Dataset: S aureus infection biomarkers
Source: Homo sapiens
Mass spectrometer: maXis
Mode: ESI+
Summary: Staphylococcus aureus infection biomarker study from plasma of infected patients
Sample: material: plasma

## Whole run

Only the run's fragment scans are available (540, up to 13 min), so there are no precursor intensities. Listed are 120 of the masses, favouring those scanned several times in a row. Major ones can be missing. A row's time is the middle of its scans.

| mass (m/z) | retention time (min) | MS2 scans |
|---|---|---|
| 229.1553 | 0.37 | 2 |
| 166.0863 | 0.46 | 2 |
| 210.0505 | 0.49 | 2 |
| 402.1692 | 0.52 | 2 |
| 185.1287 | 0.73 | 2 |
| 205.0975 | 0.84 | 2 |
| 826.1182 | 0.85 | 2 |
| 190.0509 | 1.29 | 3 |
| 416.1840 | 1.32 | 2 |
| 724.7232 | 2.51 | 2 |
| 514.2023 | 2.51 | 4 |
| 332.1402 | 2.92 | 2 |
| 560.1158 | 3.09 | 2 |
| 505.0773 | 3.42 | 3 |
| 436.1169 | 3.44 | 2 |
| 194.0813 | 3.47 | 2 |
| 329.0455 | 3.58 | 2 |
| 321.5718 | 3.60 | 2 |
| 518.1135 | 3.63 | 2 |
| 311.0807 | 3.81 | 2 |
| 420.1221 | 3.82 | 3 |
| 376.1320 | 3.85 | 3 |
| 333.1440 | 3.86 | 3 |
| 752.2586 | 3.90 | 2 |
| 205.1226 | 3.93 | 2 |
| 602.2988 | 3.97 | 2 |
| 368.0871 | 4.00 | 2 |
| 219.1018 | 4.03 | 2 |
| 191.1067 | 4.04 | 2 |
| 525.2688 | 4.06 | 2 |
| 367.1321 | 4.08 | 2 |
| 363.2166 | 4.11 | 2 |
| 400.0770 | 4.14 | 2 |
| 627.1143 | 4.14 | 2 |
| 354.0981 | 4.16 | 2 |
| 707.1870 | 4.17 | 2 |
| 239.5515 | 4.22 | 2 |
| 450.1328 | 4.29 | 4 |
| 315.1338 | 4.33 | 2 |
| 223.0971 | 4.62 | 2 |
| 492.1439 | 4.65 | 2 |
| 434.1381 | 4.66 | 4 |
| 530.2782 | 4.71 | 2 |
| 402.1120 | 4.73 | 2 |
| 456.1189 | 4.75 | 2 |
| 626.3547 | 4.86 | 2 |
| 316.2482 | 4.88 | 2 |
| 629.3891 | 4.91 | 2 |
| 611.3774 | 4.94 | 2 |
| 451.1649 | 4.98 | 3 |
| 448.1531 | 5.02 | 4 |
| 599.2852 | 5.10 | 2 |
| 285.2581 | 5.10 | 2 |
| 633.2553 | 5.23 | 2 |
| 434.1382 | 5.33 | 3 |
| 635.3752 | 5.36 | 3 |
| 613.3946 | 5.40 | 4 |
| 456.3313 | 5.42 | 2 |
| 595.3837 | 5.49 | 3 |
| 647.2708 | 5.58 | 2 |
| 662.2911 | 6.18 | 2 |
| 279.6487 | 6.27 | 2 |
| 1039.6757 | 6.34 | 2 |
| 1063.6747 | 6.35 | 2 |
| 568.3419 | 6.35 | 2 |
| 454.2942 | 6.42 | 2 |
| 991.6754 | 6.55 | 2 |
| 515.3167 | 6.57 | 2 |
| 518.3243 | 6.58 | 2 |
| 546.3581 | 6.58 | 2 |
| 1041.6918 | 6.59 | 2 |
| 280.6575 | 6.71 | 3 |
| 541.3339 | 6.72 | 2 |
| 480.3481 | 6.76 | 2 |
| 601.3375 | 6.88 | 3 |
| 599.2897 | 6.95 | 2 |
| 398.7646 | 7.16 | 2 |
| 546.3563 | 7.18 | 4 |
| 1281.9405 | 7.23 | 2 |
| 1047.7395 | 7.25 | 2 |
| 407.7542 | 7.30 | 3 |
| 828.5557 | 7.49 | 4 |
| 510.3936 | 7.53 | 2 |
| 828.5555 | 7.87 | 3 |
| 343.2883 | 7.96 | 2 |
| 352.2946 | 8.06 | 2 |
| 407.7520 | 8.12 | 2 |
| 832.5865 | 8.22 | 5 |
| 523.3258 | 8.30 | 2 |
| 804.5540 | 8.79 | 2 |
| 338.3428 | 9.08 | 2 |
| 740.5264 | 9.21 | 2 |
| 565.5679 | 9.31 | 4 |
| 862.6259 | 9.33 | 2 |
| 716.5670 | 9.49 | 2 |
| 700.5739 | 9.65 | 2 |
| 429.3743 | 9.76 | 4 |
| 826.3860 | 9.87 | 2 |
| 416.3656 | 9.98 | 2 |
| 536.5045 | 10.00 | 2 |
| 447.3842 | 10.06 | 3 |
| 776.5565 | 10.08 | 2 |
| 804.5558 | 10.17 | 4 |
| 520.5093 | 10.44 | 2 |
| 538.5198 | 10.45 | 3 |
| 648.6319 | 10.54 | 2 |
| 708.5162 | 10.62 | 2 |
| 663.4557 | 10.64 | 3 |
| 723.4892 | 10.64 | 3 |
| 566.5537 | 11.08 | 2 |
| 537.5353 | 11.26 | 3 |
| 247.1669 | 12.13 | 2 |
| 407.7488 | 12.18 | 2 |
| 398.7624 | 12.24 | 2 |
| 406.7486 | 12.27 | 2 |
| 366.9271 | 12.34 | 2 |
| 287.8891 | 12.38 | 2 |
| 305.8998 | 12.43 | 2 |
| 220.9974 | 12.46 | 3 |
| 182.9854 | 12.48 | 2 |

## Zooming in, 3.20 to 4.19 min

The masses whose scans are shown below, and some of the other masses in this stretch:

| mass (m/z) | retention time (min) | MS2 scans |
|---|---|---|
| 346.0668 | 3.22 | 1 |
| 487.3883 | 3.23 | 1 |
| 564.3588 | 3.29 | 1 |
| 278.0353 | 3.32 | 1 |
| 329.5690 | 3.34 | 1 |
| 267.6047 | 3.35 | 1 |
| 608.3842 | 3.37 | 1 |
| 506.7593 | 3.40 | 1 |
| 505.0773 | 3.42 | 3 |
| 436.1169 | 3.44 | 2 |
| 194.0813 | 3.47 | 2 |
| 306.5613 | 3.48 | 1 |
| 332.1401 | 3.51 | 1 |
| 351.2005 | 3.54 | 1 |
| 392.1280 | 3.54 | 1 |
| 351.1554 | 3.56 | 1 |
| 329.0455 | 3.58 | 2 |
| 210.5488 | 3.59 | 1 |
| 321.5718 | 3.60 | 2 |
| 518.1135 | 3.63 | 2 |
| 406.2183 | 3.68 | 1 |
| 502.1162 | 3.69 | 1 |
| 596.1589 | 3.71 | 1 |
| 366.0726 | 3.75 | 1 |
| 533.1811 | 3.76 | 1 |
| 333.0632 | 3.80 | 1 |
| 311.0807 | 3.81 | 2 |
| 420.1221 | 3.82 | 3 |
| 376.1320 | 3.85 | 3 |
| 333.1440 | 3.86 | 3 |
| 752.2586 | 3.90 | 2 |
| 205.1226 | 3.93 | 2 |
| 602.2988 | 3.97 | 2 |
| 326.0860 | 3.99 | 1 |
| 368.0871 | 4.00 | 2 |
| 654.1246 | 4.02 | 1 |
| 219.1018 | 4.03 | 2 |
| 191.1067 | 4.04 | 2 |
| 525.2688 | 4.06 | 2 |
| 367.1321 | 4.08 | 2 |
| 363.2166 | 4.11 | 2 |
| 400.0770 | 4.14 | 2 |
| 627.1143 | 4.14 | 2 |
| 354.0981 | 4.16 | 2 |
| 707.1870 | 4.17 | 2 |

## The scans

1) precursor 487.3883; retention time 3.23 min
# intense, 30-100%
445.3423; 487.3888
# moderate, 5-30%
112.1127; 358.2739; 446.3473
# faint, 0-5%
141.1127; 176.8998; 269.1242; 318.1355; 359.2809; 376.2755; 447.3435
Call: Tentatively C=CC[N+]1(C2CC3C4CCC5CC(O)C(N6CCOCC6)CC5(C)C4CCC3(C)C2O)CCCC1 (C30H51N2O3, [M]+). (p = 0.63).
Peaks: 112.1127 = C7H14N+; 358.2739 = C23H36NO2+; 445.3423 = C27H45N2O3+; 487.3888 = C30H51N2O3+ precursor
Structure candidates for C30H51N2O3 [M]+, most likely first: C=CC[N+]1(C2CC3C4CCC5CC(O)C(N6CCOCC6)CC5(C)C4CCC3(C)C2O)CCCC1: 0.63; something else: 0.37

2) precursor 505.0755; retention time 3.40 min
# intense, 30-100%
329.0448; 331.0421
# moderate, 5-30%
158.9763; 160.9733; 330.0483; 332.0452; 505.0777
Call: Precursor loses C6H8O6 to 329.0448. Candidate ion formulas, none certain: C24H18NaO11+ 0.19. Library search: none.

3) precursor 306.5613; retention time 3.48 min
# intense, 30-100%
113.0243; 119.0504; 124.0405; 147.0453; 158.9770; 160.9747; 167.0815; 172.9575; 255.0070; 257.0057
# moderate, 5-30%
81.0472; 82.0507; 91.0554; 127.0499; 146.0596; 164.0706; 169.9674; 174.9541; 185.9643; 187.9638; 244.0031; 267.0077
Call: Low-mass fragments fit 91.0554 C7H7+. Formula: undetermined. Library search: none.

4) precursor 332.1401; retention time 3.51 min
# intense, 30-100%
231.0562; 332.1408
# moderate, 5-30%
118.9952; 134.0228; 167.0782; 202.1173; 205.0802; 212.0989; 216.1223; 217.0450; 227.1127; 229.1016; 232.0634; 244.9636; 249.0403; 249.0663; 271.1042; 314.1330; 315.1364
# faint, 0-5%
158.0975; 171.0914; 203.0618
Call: Ion C17H19FN3O3+, likely [M+H]+ of C17H18FN3O3; structure open. (p = 0.71).
Peaks: 134.0228 = C7H4NO2+; 171.0914 = C11H11N2+; 231.0562 = C12H8FN2O2+; 249.0663 = C12H10FN2O3+; 314.1330 = C17H17FN3O2+; 332.1408 = C17H19FN3O3+ precursor

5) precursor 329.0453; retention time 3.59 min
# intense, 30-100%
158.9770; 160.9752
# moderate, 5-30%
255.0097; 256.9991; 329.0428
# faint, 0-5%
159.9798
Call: Tentatively OCC1COC(Cn2ccnc2)(c2ccc(Cl)cc2Cl)O1 (C14H14Cl2N2O3, [M+H]+). (p = 0.67).
Peaks: 158.9770 = C7H5Cl2+; 160.9752 = C4H2ClN2O3+; 255.0097 = C11H9Cl2N2O+; 329.0428 = C14H15Cl2N2O3+ precursor
Structure candidates for C14H14Cl2N2O3 [M+H]+, most likely first: OCC1COC(Cn2ccnc2)(c2ccc(Cl)cc2Cl)O1: 0.67; something else: 0.33

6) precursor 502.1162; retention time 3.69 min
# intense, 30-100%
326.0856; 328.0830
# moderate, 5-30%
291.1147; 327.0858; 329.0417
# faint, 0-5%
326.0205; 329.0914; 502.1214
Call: Tentatively Cc1n2c(c[n+]1C1OC(C(=O)[O-])C(O)C(O)C1O)CN=C(c1ccccc1F)c1cc(Cl)ccc1-2 (C24H21ClFN3O6, [M+H]+). (p = 0.67).
Peaks: 326.0856 = C18H14ClFN3+; 502.1214 = C24H22ClFN3O6+ precursor
Structure candidates for C24H21ClFN3O6 [M+H]+, most likely first: Cc1n2c(c[n+]1C1OC(C(=O)[O-])C(O)C(O)C1O)CN=C(c1ccccc1F)c1cc(Cl)ccc1-2: 0.67; something else: 0.33

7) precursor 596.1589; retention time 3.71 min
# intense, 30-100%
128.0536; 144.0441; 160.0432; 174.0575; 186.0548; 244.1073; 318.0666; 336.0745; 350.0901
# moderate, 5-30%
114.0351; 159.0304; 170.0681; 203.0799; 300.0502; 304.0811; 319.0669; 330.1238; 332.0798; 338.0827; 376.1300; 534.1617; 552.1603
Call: Ion C25H30N3O12S+, likely [M+H]+ of C25H29N3O12S; structure open. (p = 0.70).
Peaks: 128.0536 = C6H10NS+; 144.0441 = C9H6NO+; 159.0304 = C6H7O5+; 160.0432 = C6H10NO2S+; 170.0681 = C4H12NO6+; 174.0575 = C7H12NO2S+; 244.1073 = C13H14N3O2+; 534.1617 = C25H28NO12+
Structure candidates for C25H29N3O12S [M+H]+, most likely first: Cc1onc(-c2ccccc2)c1C(=O)NC(C(=O)O)C1NC(C(=O)OC2OC(C(=O)O)C(O)C(O)C2O)C(C)(C)S1 (in silico): 0.17; something else: 0.83

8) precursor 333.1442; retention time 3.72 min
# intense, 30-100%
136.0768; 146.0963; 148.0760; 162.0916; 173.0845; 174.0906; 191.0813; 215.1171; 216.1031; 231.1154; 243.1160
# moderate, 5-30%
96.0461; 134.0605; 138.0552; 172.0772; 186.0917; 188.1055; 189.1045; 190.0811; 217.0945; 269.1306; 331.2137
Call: Tentative composition C17H21N2O5+. (p = 0.52).
Peaks: 96.0461 = C5H6NO+; 134.0605 = C8H8NO+; 136.0768 = C8H10NO+; 138.0552 = C7H8NO2+; 146.0963 = C10H12N+; 148.0760 = C9H10NO+; 162.0916 = C10H12NO+; 172.0772 = C11H10NO+; 174.0906 = C11H12NO+; 186.0917 = C12H12NO+; 189.1045 = C11H13N2O+; 191.0813 = C10H11N2O2+; 215.1171 = C13H15N2O+; 216.1031 = C13H14NO2+; 231.1154 = C13H15N2O2+; 243.1160 = C14H15N2O2+; 269.1306 = C16H17N2O2+

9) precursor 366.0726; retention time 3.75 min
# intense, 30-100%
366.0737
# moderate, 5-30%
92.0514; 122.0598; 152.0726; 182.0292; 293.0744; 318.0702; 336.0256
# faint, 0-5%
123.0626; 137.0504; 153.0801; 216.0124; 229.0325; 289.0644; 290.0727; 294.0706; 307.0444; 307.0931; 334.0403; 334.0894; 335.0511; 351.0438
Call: Ion formula C16H14F2N3O3S+; adduct and structure open. (p = 1.00).
Peaks: 92.0514 = C3H7FNO+; 122.0598 = C7H8NO+; 137.0504 = C7H6FN2+; 289.0644 = C14H13N2O3S+; 318.0702 = C15H10F2N3O3+; 336.0256 = C14H8F2N3O3S+; 366.0737 = C16H14F2N3O3S+ precursor

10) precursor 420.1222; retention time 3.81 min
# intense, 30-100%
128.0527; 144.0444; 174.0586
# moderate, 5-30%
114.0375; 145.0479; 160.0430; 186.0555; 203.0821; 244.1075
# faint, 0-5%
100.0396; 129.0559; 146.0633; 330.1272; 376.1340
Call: Likely Cc1onc(-c2ccccc2)c1C(=O)NC(C(=O)O)C1NC(C(=O)O)C(C)(C)S1 (C19H21N3O6S, [M+H]+). (p = 0.86).
Peaks: 100.0396 = C4H6NO2+; 114.0375 = C5H8NS+; 128.0527 = C6H10NS+; 144.0444 = C9H6NO+; 146.0633 = C6H12NOS+; 160.0430 = C6H10NO2S+ (piece *C1NC(C(=O)O)C(C)(C)S1); 174.0586 = C7H12NO2S+; 203.0821 = C11H11N2O2+ (piece *NC(=O)c1c(-c2ccccc2)noc1C); 244.1075 = C13H14N3O2+
Structure candidates for C19H21N3O6S [M+H]+, most likely first: Cc1onc(-c2ccccc2)c1C(=O)NC(C(=O)O)C1NC(C(=O)O)C(C)(C)S1: 0.86; something else: 0.14

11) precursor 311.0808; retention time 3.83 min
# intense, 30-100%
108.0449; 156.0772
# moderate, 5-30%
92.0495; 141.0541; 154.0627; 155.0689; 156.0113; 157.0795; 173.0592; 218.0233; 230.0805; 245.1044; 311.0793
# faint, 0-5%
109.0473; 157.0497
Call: Likely Sulfadimethoxine, COc1cc(NS(=O)(=O)c2ccc(N)cc2)nc(OC)n1 (C12H14N4O4S, [M+H]+). (p = 0.78).
Peaks: 92.0495 = C6H6N+ (piece *c1ccc(N)cc1); 108.0449 = C6H6NO+; 141.0541 = C7H9O3+; 154.0627 = C6H8N3O2+ (piece *Nc1cc(OC)nc(OC)n1); 156.0113 = C6H6NO2S+ (piece *S(=O)(=O)c1ccc(N)cc1); 156.0772 = C6H10N3O2+ (piece *Nc1cc(OC)nc(OC)n1); 218.0233 = C6H8N3O4S+ (piece *S(=O)(=O)Nc1cc(OC)nc(OC)n1); 245.1044 = C12H13N4O2+; 311.0793 = C12H15N4O4S+ precursor
Structure candidates for C12H14N4O4S [M+H]+, most likely first: Sulfadimethoxine, COc1cc(NS(=O)(=O)c2ccc(N)cc2)nc(OC)n1: 0.78; sulphamoprine, COc1cc(OC)nc(NS(=O)(=O)c2ccc(N)cc2)n1: 0.09; Sulfadoxine, COc1ncnc(NS(=O)(=O)c2ccc(N)cc2)c1OC: 0.05; something else: 0.08

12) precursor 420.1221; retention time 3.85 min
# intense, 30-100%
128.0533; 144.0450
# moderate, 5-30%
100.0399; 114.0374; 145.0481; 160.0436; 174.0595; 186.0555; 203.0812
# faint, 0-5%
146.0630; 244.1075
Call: Likely Cc1onc(-c2ccccc2)c1C(=O)NC(C(=O)O)C1NC(C(=O)O)C(C)(C)S1 (C19H21N3O6S, [M+H]+). (p = 0.86).
Peaks: 100.0399 = C4H6NO2+; 114.0374 = C5H8NS+; 128.0533 = C6H10NS+; 144.0450 = C9H6NO+; 146.0630 = C6H12NOS+; 160.0436 = C6H10NO2S+ (piece *C1NC(C(=O)O)C(C)(C)S1); 174.0595 = C7H12NO2S+; 203.0812 = C11H11N2O2+ (piece *NC(=O)c1c(-c2ccccc2)noc1C); 244.1075 = C13H14N3O2+
Structure candidates for C19H21N3O6S [M+H]+, most likely first: Cc1onc(-c2ccccc2)c1C(=O)NC(C(=O)O)C1NC(C(=O)O)C(C)(C)S1: 0.86; something else: 0.14

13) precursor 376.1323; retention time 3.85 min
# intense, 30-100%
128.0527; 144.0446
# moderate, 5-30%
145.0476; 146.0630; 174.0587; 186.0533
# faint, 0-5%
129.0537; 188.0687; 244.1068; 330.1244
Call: Tentatively Cc1onc(-c2ccccc2)c1C(=O)NCC1NC(C(=O)O)C(C)(C)S1 (C18H21N3O4S, [M+H]+). (p = 0.68).
Peaks: 128.0527 = C6H10NS+; 144.0446 = C9H6NO+; 146.0630 = C6H12NOS+; 174.0587 = C7H12NO2S+
Structure candidates for C18H21N3O4S [M+H]+, most likely first: Cc1onc(-c2ccccc2)c1C(=O)NCC1NC(C(=O)O)C(C)(C)S1: 0.68; something else: 0.32

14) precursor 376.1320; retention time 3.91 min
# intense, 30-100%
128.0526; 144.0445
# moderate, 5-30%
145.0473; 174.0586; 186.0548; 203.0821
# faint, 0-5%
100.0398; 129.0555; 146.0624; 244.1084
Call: Tentatively Cc1onc(-c2ccccc2)c1C(=O)NCC1NC(C(=O)O)C(C)(C)S1 (C18H21N3O4S, [M+H]+). (p = 0.69). Likely class: Carboxylic acids and derivatives.
Peaks: 100.0398 = C4H6NO2+; 128.0526 = C6H10NS+; 144.0445 = C9H6NO+; 174.0586 = C7H12NO2S+; 203.0821 = C11H11N2O2+; 244.1084 = C13H14N3O2+
Structure candidates for C18H21N3O4S [M+H]+, most likely first: Cc1onc(-c2ccccc2)c1C(=O)NCC1NC(C(=O)O)C(C)(C)S1: 0.69; something else: 0.31

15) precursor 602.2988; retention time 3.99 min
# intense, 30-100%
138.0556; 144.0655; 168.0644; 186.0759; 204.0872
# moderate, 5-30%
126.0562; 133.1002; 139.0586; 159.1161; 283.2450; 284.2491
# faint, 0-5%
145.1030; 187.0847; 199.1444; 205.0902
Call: Tentative composition C29H48NO10S+. (p = 0.61).
Peaks: 126.0562 = C6H8NO2+; 133.1002 = C10H13+; 138.0556 = C7H8NO2+; 144.0655 = C6H10NO3+; 159.1161 = C12H15+; 186.0759 = C8H12NO4+; 204.0872 = C8H14NO5+

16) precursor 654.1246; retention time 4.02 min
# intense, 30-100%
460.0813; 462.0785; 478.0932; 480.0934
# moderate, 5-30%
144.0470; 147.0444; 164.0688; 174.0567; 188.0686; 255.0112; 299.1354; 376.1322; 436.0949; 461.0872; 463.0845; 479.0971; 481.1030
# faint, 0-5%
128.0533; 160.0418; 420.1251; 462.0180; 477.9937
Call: Precursor loses C6H8O6 to 478.0932. Candidate ion formulas, none certain: C20H32NO21S+ 0.09. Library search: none.

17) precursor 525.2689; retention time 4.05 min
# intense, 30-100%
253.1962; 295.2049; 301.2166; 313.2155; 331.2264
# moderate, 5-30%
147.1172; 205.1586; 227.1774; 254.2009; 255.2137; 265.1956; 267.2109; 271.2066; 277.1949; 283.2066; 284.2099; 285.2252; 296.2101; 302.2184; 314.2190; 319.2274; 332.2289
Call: Ion C27H41O10+, likely [M+H]+ of C27H40O10; structure open. (p = 0.79).
Peaks: 147.1172 = C11H15+; 205.1586 = C14H21O+; 253.1962 = C19H25+; 255.2137 = C19H27+; 265.1956 = C20H25+; 267.2109 = C20H27+; 271.2066 = C19H27O+; 277.1949 = C21H25+; 283.2066 = C20H27O+; 295.2049 = C21H27O+; 301.2166 = C20H29O2+; 313.2155 = C21H29O2+; 319.2274 = C20H31O3+; 331.2264 = C21H31O3+
Structure candidates for C27H40O10 [M+H]+, most likely first: CC12CC(=O)C3C(CCC4CC(O)CCC43C)C1CCC2C(=O)COC1OC(C(=O)O)C(O)C(O)C1O: 0.08; CC12CC(=O)C3C(CCC4CC(OC5OC(C(=O)O)C(O)C(O)C5O)CCC43C)C1CCC2C(=O)CO: 0.07; CC12CCC(=O)CC1CCC1C2CCC2(C)C1CCC2(O)C(=O)COC1OC(C(=O)O)C(O)C(O)C1O (in silico): 0.03; something else: 0.82

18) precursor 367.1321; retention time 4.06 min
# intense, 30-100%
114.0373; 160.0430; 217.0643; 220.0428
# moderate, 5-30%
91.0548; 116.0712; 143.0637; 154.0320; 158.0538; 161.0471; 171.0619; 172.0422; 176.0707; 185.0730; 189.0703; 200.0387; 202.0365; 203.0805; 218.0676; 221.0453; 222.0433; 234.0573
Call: Ion C17H23N2O5S+, likely [M+H]+ of C17H22N2O5S; structure open. (p = 0.79).
Peaks: 91.0548 = C7H7+; 114.0373 = C5H8NS+; 116.0712 = C5H10NO2+; 143.0637 = C6H11N2S+; 154.0320 = C7H8NOS+; 160.0430 = C6H10NO2S+; 172.0422 = C7H10NO2S+; 176.0707 = C10H10NO2+; 185.0730 = C11H9N2O+; 200.0387 = C8H10NO3S+; 203.0805 = C11H11N2O2+; 220.0428 = C11H10NO2S+; 222.0433 = C7H12NO5S+
Structure candidates for C17H22N2O5S [M+H]+, most likely first: COC(=O)C(NC(=O)Cc1ccccc1)C1NC(C(=O)O)C(C)(C)S1: 0.47; something else: 0.53

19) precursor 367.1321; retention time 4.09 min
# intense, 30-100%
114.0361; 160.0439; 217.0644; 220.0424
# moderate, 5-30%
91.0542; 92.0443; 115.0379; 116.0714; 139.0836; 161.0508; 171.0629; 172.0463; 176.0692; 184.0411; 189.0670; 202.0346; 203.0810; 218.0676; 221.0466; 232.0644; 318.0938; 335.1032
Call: Ion C17H23N2O5S+, likely [M+H]+ of C17H22N2O5S; structure open. (p = 0.78).
Peaks: 91.0542 = C7H7+; 114.0361 = C5H8NS+; 116.0714 = C5H10NO2+; 160.0439 = C6H10NO2S+; 184.0411 = C11H6NO2+; 189.0670 = C10H9N2O2+; 202.0346 = C11H8NOS+; 203.0810 = C11H11N2O2+; 220.0424 = C11H10NO2S+; 232.0644 = C9H14NO4S+
Structure candidates for C17H22N2O5S [M+H]+, most likely first: COC(=O)C(NC(=O)Cc1ccccc1)C1NC(C(=O)O)C(C)(C)S1: 0.47; something else: 0.53

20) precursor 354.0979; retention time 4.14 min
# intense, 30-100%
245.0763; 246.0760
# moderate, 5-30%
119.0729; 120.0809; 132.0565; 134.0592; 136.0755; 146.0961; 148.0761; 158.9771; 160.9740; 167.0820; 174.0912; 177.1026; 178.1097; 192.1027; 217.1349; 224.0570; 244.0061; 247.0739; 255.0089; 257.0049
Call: Formula: undetermined. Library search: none.

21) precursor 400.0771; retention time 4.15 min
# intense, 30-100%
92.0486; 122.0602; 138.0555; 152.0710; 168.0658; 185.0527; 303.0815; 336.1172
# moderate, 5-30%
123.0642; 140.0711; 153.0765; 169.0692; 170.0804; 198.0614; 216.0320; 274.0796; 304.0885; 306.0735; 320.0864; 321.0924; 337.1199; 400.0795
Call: Likely COc1ccnc(CS(=O)(=O)c2nc3ccc(OC(F)F)cc3[nH]2)c1OC (C16H15F2N3O5S, [M+H]+). (p = 0.80).
Peaks: 92.0486 = C6H6N+; 336.1172 = C16H16F2N3O3+; 400.0795 = C16H16F2N3O5S+ precursor
Structure candidates for C16H15F2N3O5S [M+H]+, most likely first: COc1ccnc(CS(=O)(=O)c2nc3ccc(OC(F)F)cc3[nH]2)c1OC: 0.80; something else: 0.20

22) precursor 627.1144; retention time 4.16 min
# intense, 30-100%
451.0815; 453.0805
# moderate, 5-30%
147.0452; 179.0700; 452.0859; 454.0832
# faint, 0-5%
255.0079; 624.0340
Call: Precursor loses C6H8O6 to 451.0815. Candidate ion formulas, none certain: C31H24NaO13+ 0.14. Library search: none.

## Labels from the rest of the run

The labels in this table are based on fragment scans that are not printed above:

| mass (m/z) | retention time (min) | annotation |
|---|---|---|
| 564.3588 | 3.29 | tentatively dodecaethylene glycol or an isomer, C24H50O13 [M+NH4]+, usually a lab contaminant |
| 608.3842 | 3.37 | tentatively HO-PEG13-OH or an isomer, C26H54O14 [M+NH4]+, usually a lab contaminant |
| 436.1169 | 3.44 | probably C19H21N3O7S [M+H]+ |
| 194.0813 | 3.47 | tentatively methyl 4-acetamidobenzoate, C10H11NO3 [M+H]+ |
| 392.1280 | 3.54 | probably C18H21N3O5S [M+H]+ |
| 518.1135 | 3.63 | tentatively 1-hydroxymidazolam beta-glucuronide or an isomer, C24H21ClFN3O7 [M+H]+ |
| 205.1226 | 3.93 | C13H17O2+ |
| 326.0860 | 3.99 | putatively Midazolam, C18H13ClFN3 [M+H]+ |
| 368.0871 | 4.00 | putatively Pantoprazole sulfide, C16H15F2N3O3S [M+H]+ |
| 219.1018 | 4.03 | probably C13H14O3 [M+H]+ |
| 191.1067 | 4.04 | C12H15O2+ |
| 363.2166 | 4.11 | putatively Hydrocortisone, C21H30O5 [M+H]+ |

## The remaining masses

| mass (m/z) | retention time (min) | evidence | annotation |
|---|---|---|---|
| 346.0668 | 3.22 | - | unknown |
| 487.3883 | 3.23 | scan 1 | tentatively C=CC[N+]1(C2CC3C4CCC5CC(O)C(N6CCOCC6)CC5(C)C4CCC3(C)C2O)CCCC1, C30H51N2O3 [M]+ |
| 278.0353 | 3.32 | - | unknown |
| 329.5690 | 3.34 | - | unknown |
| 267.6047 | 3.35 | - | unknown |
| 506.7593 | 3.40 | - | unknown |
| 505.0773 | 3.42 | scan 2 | unknown |
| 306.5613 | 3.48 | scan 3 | unknown |
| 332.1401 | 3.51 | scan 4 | probably C17H18FN3O3 [M+H]+ |
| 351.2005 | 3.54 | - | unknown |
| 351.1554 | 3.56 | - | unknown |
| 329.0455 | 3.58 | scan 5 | tentatively OCC1COC(Cn2ccnc2)(c2ccc(Cl)cc2Cl)O1, C14H14Cl2N2O3 [M+H]+ |
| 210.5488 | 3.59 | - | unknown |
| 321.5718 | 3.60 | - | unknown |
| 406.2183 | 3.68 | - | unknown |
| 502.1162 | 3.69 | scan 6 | tentatively Cc1n2c(c[n+]1C1OC(C(=O)[O-])C(O)C(O)C1O)CN=C(c1ccccc1F)c1cc(Cl)ccc1-2, C24H21ClFN3O6 [M+H]+ |
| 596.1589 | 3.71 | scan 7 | probably C25H29N3O12S [M+H]+ |
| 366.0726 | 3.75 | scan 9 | C16H14F2N3O3S+ |
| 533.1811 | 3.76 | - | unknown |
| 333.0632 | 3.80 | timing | probably [M+Na]+ of the molecule that gives 311.0807 (likely Sulfadimethoxine), often an added standard |
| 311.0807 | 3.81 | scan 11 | likely Sulfadimethoxine, C12H14N4O4S [M+H]+, often an added standard |
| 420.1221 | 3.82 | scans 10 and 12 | likely Cc1onc(-c2ccccc2)c1C(=O)NC(C(=O)O)C1NC(C(=O)O)C(C)(C)S1, C19H21N3O6S [M+H]+ |
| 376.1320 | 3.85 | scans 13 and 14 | tentatively Cc1onc(-c2ccccc2)c1C(=O)NCC1NC(C(=O)O)C(C)(C)S1, C18H21N3O4S [M+H]+ |
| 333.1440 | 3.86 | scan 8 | tentatively C17H21N2O5+ |
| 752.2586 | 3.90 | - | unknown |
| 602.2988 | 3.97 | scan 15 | tentatively C29H48NO10S+ |
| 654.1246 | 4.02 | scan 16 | unknown |
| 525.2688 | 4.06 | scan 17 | probably C27H40O10 [M+H]+ |
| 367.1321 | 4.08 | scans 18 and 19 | probably C17H22N2O5S [M+H]+ |
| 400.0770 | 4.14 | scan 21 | likely COc1ccnc(CS(=O)(=O)c2nc3ccc(OC(F)F)cc3[nH]2)c1OC, C16H15F2N3O5S [M+H]+ |
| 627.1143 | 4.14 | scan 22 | unknown |
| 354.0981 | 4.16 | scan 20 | unknown |
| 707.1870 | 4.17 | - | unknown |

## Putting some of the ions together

- At 3.81 min, 2 masses probably come from one molecule, likely Sulfadimethoxine (C12H14N4O4S), often an added standard: 311.0807 [M+H]+ and 333.0632 [M+Na]+.